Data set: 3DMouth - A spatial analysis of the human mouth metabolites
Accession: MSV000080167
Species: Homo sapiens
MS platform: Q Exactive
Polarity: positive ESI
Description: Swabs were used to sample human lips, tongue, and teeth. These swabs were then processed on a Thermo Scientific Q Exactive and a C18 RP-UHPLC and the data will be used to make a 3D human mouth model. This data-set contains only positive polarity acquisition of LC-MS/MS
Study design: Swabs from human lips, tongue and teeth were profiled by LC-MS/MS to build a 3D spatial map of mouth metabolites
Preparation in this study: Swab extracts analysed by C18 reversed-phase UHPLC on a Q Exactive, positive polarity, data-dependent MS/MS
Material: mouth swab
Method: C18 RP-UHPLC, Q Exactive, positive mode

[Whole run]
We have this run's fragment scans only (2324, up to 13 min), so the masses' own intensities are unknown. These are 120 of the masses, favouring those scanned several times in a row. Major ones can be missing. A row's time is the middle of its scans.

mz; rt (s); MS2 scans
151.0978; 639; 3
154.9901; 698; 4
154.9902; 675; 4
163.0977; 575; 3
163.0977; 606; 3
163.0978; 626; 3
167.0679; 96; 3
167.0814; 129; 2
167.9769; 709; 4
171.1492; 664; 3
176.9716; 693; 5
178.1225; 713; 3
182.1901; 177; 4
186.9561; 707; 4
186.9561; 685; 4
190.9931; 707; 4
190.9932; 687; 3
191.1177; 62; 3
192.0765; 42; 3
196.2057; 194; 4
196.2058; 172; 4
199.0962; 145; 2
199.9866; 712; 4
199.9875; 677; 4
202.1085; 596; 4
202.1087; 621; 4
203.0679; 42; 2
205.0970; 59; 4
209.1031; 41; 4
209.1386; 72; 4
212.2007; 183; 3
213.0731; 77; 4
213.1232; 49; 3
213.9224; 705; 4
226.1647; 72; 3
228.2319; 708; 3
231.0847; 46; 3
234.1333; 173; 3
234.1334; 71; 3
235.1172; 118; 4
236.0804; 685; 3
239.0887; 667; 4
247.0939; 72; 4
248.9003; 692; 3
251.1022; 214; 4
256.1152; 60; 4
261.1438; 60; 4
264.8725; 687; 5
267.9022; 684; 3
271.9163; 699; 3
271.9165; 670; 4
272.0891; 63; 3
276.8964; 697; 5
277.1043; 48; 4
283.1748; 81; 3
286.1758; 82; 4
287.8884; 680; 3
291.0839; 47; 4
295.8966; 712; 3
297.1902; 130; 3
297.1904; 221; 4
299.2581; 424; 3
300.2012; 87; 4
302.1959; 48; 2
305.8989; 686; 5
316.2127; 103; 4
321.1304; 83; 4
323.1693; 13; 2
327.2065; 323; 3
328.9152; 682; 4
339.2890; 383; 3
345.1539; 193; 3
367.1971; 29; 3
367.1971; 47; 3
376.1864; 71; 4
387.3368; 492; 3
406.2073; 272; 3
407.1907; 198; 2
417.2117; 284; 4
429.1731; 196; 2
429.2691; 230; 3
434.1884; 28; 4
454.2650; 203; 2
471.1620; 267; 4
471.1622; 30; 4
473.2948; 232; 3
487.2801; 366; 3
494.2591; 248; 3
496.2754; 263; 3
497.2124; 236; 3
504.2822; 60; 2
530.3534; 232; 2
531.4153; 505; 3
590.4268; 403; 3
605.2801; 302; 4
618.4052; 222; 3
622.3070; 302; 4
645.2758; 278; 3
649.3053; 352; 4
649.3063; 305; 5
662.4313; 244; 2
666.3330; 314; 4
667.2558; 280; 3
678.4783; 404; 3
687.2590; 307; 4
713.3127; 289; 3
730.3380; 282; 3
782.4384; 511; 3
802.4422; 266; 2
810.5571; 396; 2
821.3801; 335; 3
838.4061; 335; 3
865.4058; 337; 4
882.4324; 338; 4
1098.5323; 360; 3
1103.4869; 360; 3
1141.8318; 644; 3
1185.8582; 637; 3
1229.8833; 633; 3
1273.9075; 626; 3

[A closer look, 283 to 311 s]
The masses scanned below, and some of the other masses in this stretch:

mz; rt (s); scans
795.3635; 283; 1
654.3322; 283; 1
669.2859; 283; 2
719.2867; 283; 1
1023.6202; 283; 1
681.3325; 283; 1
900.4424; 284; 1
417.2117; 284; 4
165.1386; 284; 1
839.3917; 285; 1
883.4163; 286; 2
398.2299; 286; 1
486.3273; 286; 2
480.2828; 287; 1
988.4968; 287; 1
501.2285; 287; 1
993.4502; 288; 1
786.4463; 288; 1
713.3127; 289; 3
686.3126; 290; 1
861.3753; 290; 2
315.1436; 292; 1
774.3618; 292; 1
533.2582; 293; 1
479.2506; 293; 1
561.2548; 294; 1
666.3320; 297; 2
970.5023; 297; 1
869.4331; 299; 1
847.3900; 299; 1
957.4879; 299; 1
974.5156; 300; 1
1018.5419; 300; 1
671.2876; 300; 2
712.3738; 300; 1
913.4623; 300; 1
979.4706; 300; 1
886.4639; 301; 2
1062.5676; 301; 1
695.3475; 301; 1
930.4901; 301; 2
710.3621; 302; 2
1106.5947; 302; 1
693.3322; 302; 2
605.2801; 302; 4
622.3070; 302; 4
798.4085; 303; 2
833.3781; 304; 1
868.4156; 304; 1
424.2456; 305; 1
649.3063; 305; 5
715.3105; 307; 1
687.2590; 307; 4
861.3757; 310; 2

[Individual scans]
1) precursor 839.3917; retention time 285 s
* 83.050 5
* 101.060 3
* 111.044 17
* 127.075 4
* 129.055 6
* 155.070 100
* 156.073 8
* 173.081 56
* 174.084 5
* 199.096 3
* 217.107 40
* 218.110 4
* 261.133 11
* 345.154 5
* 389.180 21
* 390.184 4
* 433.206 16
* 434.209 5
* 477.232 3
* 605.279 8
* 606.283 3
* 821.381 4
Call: By mass alone: 111.044 C6H7O2+, 83.050 C5H7O+. Formula: undetermined. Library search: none.

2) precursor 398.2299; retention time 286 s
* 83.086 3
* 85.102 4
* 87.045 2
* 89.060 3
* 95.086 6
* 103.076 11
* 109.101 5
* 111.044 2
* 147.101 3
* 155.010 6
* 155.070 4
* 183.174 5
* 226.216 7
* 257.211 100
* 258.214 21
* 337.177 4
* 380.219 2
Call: [M+H]+ of LPE 12:0, C17H36NO7P (rule-based lipid annotation).
Peak assignments:
- 337.177: C15H30O6P+ (C2H7NO lost)
- 257.211: C15H29O3+
- 226.216: C14H28NO+
- 183.174: C12H23O+
- 155.010: C3H8O5P+
- 109.101: C8H13+
- 103.076: C5H11O2+
- 95.086: C7H11+

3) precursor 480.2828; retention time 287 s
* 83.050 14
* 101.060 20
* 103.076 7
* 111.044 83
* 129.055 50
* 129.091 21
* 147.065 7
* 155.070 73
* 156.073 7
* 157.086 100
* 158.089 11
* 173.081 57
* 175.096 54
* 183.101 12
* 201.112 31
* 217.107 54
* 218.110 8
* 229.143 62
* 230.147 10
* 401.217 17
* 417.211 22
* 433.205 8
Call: By mass alone: 111.044 C6H7O2+, 103.076 C5H11O2+, 101.060 C5H9O2+, 83.050 C5H7O+. Formula: undetermined. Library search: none.

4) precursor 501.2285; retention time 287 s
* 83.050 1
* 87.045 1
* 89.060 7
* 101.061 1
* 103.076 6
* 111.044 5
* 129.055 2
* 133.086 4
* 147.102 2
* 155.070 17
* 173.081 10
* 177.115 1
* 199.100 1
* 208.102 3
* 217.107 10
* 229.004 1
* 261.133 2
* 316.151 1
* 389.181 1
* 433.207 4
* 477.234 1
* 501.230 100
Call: By mass alone: 147.102 C7H15O3+, 133.086 C6H13O3+, 129.055 C6H9O3+, 111.044 C6H7O2+, 103.076 C5H11O2+, 89.060 C4H9O2+, 87.045 C4H7O2+, 83.050 C5H7O+. Formula: undetermined. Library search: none.

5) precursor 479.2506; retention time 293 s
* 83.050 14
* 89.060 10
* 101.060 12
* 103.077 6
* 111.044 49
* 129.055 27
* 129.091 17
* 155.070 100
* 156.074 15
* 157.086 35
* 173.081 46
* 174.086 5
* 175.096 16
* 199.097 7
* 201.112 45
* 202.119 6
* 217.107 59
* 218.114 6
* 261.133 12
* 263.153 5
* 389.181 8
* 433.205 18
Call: C22H39O11+; most likely C22H38O11 as [M+H]+. No structure assigned.
Ranked candidates for C22H38O11 [M+H]+:
- CCOC(=O)CCCCC(=O)OCCOCCOCCOC(=O)CCCCC(=O)OCCO (in silico) (7%)
- CCOC(=O)CCCCC(=O)OCCOCCOC(=O)CCCCC(=O)OCCOCCO (in silico) (3%)
- other (90%)
Peak assignments:
- 389.181: C18H29O9+ (C4H10O2 lost)
- 261.133: C12H21O6+
- 217.107: C10H17O5+
- 201.112: C10H17O4+
- 199.097: C10H15O4+
- 175.096: C8H15O4+
- 173.081: C8H13O4+
- 157.086: C8H13O3+
- 129.091: C7H13O2+
- 129.055: C6H9O3+
- 111.044: C6H7O2+
- 101.060: C5H9O2+
- 89.060: C4H9O2+
- 83.050: C5H7O+

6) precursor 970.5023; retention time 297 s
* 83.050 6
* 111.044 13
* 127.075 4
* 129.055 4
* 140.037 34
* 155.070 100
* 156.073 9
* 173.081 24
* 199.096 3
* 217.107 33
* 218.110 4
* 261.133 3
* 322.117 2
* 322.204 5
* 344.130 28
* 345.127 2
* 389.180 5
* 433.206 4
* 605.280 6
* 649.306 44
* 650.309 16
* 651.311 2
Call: By mass alone: 111.044 C6H7O2+, 83.050 C5H7O+. Formula: undetermined. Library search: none.

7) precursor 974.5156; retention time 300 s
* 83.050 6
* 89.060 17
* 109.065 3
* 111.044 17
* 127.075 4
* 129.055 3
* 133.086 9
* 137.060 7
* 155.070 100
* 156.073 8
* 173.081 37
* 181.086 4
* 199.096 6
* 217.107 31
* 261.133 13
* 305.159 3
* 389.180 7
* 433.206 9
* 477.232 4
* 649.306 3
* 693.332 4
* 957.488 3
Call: Ion formula probably C44H80NO22+.
Peak assignments:
- 477.232: C22H37O11+
- 433.206: C20H33O10+
- 389.180: C18H29O9+
- 261.133: C12H21O6+
- 217.107: C10H17O5+
- 199.096: C10H15O4+
- 181.086: C10H13O3+
- 173.081: C8H13O4+
- 137.060: C8H9O2+
- 133.086: C6H13O3+
- 127.075: C7H11O2+
- 111.044: C6H7O2+
- 89.060: C4H9O2+
- 83.050: C5H7O+

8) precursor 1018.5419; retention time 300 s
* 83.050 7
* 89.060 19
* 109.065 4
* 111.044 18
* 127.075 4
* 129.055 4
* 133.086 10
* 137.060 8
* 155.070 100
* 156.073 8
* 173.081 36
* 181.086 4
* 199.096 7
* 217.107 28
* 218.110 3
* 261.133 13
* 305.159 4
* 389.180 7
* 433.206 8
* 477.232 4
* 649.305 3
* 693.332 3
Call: Ion formula probably C46H84NO23+.
Peak assignments:
- 433.206: C20H33O10+
- 389.180: C18H29O9+
- 261.133: C12H21O6+
- 217.107: C10H17O5+
- 199.096: C10H15O4+
- 181.086: C10H13O3+
- 173.081: C8H13O4+
- 137.060: C8H9O2+
- 133.086: C6H13O3+
- 129.055: C6H9O3+
- 127.075: C7H11O2+
- 111.044: C6H7O2+
- 89.060: C4H9O2+
- 83.050: C5H7O+

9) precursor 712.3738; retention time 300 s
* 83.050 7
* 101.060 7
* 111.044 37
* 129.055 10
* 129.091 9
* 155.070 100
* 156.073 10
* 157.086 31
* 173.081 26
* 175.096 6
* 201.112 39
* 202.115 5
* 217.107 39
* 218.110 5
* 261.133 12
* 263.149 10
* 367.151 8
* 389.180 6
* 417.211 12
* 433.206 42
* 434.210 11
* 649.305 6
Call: Ion formula probably C32H58NO16+. This ion alone may not settle the call.
Peak assignments:
- 649.305: C30H49O15+
- 433.206: C20H33O10+
- 417.211: C20H33O9+
- 389.180: C18H29O9+
- 263.149: C12H23O6+
- 261.133: C12H21O6+
- 217.107: C10H17O5+
- 201.112: C10H17O4+
- 175.096: C8H15O4+
- 173.081: C8H13O4+
- 157.086: C8H13O3+
- 129.091: C7H13O2+
- 129.055: C6H9O3+
- 111.044: C6H7O2+
- 101.060: C5H9O2+
- 83.050: C5H7O+

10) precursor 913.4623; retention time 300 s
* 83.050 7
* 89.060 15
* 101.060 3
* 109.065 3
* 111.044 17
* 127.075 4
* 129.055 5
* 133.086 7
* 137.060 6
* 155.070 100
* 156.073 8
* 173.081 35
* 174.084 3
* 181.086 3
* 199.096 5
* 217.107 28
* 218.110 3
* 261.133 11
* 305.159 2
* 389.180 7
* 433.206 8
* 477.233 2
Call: By mass alone: 111.044 C6H7O2+, 89.060 C4H9O2+, 83.050 C5H7O+. Formula: undetermined. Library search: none.

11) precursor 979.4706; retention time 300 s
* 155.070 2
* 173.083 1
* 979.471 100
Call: Ion formula probably C44H76NaO22+. This ion alone may not settle the call.

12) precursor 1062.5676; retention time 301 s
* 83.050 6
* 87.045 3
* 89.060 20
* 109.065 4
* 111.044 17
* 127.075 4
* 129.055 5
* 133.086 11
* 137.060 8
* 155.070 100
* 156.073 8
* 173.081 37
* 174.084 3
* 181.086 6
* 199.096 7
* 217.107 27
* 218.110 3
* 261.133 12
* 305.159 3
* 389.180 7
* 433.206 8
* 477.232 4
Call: By mass alone: 111.044 C6H7O2+, 89.060 C4H9O2+, 83.050 C5H7O+. Formula: undetermined. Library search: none.

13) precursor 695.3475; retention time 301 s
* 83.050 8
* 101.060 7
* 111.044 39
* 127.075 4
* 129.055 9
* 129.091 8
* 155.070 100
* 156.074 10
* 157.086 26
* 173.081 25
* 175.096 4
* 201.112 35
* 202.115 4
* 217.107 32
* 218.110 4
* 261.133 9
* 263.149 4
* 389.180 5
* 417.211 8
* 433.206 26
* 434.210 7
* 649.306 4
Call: C32H55O16+; most likely C32H54O16 as [M+H]+. No structure assigned.
Ranked candidates for C32H54O16 [M+H]+:
- CCOC(=O)CCCCC(=O)OCCOCCOC(=O)CCCCC(=O)OCCOCCOC(=O)CCCCC(=O)OCCOCCO (in silico) (17%)
- other (83%)
Peak assignments:
- 433.206: C20H33O10+
- 417.211: C20H33O9+
- 389.180: C18H29O9+
- 263.149: C12H23O6+
- 261.133: C12H21O6+
- 217.107: C10H17O5+
- 201.112: C10H17O4+
- 173.081: C8H13O4+
- 157.086: C8H13O3+
- 129.091: C7H13O2+
- 129.055: C6H9O3+
- 111.044: C6H7O2+
- 101.060: C5H9O2+
- 83.050: C5H7O+

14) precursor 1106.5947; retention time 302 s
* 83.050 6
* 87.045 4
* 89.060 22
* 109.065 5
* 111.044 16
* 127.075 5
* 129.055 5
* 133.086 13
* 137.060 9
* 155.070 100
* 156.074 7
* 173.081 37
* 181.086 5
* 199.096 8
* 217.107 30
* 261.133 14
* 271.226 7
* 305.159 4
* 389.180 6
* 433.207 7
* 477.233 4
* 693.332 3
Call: C50H92NO25+; most likely C50H88O25 as [M+NH4]+. No structure assigned.
Peak assignments:
- 477.233: C22H37O11+
- 433.207: C20H33O10+
- 389.180: C18H29O9+
- 271.226: C16H31O3+
- 261.133: C12H21O6+
- 217.107: C10H17O5+
- 199.096: C10H15O4+
- 181.086: C10H13O3+
- 173.081: C8H13O4+
- 137.060: C8H9O2+
- 133.086: C6H13O3+
- 129.055: C6H9O3+
- 127.075: C7H11O2+
- 111.044: C6H7O2+
- 109.065: C7H9O+
- 89.060: C4H9O2+
- 87.045: C4H7O2+
- 83.050: C5H7O+

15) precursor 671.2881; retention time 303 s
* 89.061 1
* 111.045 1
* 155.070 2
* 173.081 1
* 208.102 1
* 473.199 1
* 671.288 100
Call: C30H48NaO15+; most likely C30H48O15 as [M+Na]+. No structure assigned. Likely class: Carboxylic acids and derivatives. This ion alone may not settle the call.
Peak assignments:
- 671.288: precursor
- 473.199: C20H34NaO11+
- 173.081: C8H13O4+
- 111.045: C6H7O2+

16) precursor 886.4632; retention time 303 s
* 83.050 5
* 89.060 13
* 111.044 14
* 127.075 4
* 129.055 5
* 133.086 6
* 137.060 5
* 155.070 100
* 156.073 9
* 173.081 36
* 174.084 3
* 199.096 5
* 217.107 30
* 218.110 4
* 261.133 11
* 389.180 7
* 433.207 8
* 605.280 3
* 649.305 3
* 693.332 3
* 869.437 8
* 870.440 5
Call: Ion formula probably C40H72NO20+.
Peak assignments:
- 869.437: C40H69O20+ (NH3 lost)
- 433.207: C20H33O10+
- 389.180: C18H29O9+
- 261.133: C12H21O6+
- 217.107: C10H17O5+
- 199.096: C10H15O4+
- 173.081: C8H13O4+
- 137.060: C8H9O2+
- 133.086: C6H13O3+
- 129.055: C6H9O3+
- 111.044: C6H7O2+
- 89.060: C4H9O2+
- 83.050: C5H7O+

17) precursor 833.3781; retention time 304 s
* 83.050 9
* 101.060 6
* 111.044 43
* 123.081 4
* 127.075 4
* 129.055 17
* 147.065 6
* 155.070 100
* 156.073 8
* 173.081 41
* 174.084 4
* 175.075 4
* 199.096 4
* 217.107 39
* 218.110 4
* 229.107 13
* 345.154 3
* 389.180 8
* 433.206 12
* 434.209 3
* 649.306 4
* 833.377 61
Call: By mass alone: 111.044 C6H7O2+, 101.060 C5H9O2+, 83.050 C5H7O+. Formula: undetermined. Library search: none.

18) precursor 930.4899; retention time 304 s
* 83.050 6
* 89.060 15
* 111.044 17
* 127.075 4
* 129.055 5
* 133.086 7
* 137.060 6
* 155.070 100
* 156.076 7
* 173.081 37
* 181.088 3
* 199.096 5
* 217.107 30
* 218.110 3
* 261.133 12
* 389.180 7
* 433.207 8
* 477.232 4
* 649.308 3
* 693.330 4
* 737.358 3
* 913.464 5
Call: Ion formula probably C42H76NO21+.
Peak assignments:
- 913.464: C42H73O21+ (NH3 lost)
- 433.207: C20H33O10+
- 389.180: C18H29O9+
- 261.133: C12H21O6+
- 217.107: C10H17O5+
- 199.096: C10H15O4+
- 173.081: C8H13O4+
- 137.060: C8H9O2+
- 133.086: C6H13O3+
- 129.055: C6H9O3+
- 111.044: C6H7O2+
- 89.060: C4H9O2+
- 83.050: C5H7O+

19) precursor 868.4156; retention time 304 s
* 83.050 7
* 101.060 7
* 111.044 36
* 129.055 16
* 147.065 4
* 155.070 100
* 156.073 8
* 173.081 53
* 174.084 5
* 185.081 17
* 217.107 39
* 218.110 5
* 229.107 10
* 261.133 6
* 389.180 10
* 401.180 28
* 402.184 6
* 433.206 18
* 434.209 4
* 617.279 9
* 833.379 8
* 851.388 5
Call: Ion formula probably C39H66NO20+.
Peak assignments:
- 833.379: C39H61O19+ (H2O + NH3 lost)
- 617.279: C29H45O14+
- 433.206: C20H33O10+
- 401.180: C19H29O9+
- 389.180: C18H29O9+
- 261.133: C12H21O6+
- 229.107: C11H17O5+
- 217.107: C10H17O5+
- 185.081: C9H13O4+
- 173.081: C8H13O4+
- 147.065: C6H11O4+
- 129.055: C6H9O3+
- 111.044: C6H7O2+
- 101.060: C5H9O2+
- 83.050: C5H7O+

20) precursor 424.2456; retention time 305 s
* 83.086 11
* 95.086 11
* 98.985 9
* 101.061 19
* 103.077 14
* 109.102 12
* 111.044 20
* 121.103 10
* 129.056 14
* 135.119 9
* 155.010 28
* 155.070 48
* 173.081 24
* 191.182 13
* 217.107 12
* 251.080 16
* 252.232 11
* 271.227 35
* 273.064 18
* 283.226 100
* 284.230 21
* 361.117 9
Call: LPE 14:1, C19H38NO7P, [M+H]+; lysophosphatidylethanolamine by its class-specific fragments. The chain is known only by its carbons and double bonds.
Peak assignments:
- 283.226: C17H31O3+
- 271.227: C16H31O3+
- 252.232: C16H30NO+
- 173.081: C8H13O4+
- 155.010: C3H8O5P+
- 111.044: C6H7O2+
- 109.102: C8H13+
- 98.985: H4O4P+
- 95.086: C7H11+
- 83.086: C6H11+

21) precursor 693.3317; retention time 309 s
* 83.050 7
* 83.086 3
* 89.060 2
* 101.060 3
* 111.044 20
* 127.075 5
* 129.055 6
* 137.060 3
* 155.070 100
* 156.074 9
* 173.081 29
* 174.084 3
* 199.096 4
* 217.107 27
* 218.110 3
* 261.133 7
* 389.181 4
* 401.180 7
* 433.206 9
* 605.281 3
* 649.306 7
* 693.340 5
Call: C32H53O16+; most likely C32H52O16 as [M+H]+. No structure assigned.
Peak assignments:
- 693.340: precursor
- 649.306: C30H49O15+ (C2H4O lost)
- 433.206: C20H33O10+
- 401.180: C19H29O9+
- 389.181: C18H29O9+
- 261.133: C12H21O6+
- 217.107: C10H17O5+
- 199.096: C10H15O4+
- 173.081: C8H13O4+
- 129.055: C6H9O3+
- 127.075: C7H11O2+
- 111.044: C6H7O2+
- 83.050: C5H7O+

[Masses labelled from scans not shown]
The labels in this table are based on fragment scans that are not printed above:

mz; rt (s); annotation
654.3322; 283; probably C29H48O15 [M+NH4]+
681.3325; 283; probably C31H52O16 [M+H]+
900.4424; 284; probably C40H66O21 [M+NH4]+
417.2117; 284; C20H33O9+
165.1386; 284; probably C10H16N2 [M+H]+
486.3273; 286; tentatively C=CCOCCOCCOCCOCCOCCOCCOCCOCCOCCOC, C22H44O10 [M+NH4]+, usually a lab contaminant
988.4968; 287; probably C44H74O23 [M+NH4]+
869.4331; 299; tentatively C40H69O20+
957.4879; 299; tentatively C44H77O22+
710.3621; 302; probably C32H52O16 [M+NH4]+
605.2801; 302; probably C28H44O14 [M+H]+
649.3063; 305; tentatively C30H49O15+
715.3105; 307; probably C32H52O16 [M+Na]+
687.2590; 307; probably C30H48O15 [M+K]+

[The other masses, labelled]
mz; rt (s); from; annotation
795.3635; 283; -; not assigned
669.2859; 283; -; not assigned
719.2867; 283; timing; probably [M+K]+ of the molecule that gives 681.3325 (C31H52O16)
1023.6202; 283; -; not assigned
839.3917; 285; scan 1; not assigned
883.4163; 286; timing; probably [M+H]+ of the molecule that gives 900.4424 (C40H66O21)
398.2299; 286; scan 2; LPE 12:0, C17H36NO7P [M+H]+
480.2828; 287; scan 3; not assigned
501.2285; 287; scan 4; not assigned
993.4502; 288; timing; probably [M+Na]+ of the molecule that gives 988.4968 (C44H74O23)
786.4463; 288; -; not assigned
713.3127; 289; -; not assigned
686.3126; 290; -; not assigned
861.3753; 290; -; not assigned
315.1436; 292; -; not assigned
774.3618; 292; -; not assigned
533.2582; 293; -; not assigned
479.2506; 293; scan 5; probably C22H38O11 [M+H]+
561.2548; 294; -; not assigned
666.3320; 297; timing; probably [M+NH4]+ of the molecule that gives 671.2876 (C30H48O15)
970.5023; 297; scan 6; not assigned
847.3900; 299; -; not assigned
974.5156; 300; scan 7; tentatively C44H80NO22+, in a PEG-type series, so probably a contaminant
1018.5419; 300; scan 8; tentatively C46H84NO23+, in a PEG-type series, so probably a contaminant
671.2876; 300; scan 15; probably C30H48O15 [M+Na]+
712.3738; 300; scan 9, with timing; probably [M+NH4]+ of the molecule that gives 695.3475 (C32H54O16)
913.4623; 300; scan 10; not assigned
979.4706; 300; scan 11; tentatively C44H76NaO22+
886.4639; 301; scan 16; tentatively C40H72NO20+, in a PEG-type series, so probably a contaminant
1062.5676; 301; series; likely an ethoxylated polymer, one of a series with steps of C2H4O
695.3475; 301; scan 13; probably C32H54O16 [M+H]+
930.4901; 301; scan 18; tentatively C42H76NO21+, in a PEG-type series, so probably a contaminant
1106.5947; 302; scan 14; probably C50H88O25 [M+NH4]+, in a PEG-type series, so probably a contaminant
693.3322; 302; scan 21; probably C32H52O16 [M+H]+
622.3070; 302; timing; probably [M+NH4]+ of the molecule that gives 605.2801 (C28H44O14)
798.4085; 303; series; likely an ethoxylated polymer, one of a series with steps of C2H4O
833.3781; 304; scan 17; not assigned
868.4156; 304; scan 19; tentatively C39H66NO20+
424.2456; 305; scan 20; LPE 14:1, C19H38NO7P [M+H]+
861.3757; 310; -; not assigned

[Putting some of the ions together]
- At 283 s, 2 masses probably come from one molecule, C31H52O16: 681.3325 [M+H]+ and 719.2867 [M+K]+.
- At 284 s, 2 masses probably come from one molecule, C40H66O21: 900.4424 [M+NH4]+ and 883.4163 [M+H]+.
- At 287 s, 2 masses probably come from one molecule, C44H74O23: 988.4968 [M+NH4]+ and 993.4502 [M+Na]+.
- At 300 s, 2 masses probably come from one molecule, C30H48O15: 671.2876 [M+Na]+ and 666.3320 [M+NH4]+.
- At 301 s, 2 masses probably come from one molecule, C32H54O16: 695.3475 [M+H]+ and 712.3738 [M+NH4]+.
- At 302 s, 2 masses probably come from one molecule, C28H44O14: 605.2801 [M+H]+ and 622.3070 [M+NH4]+.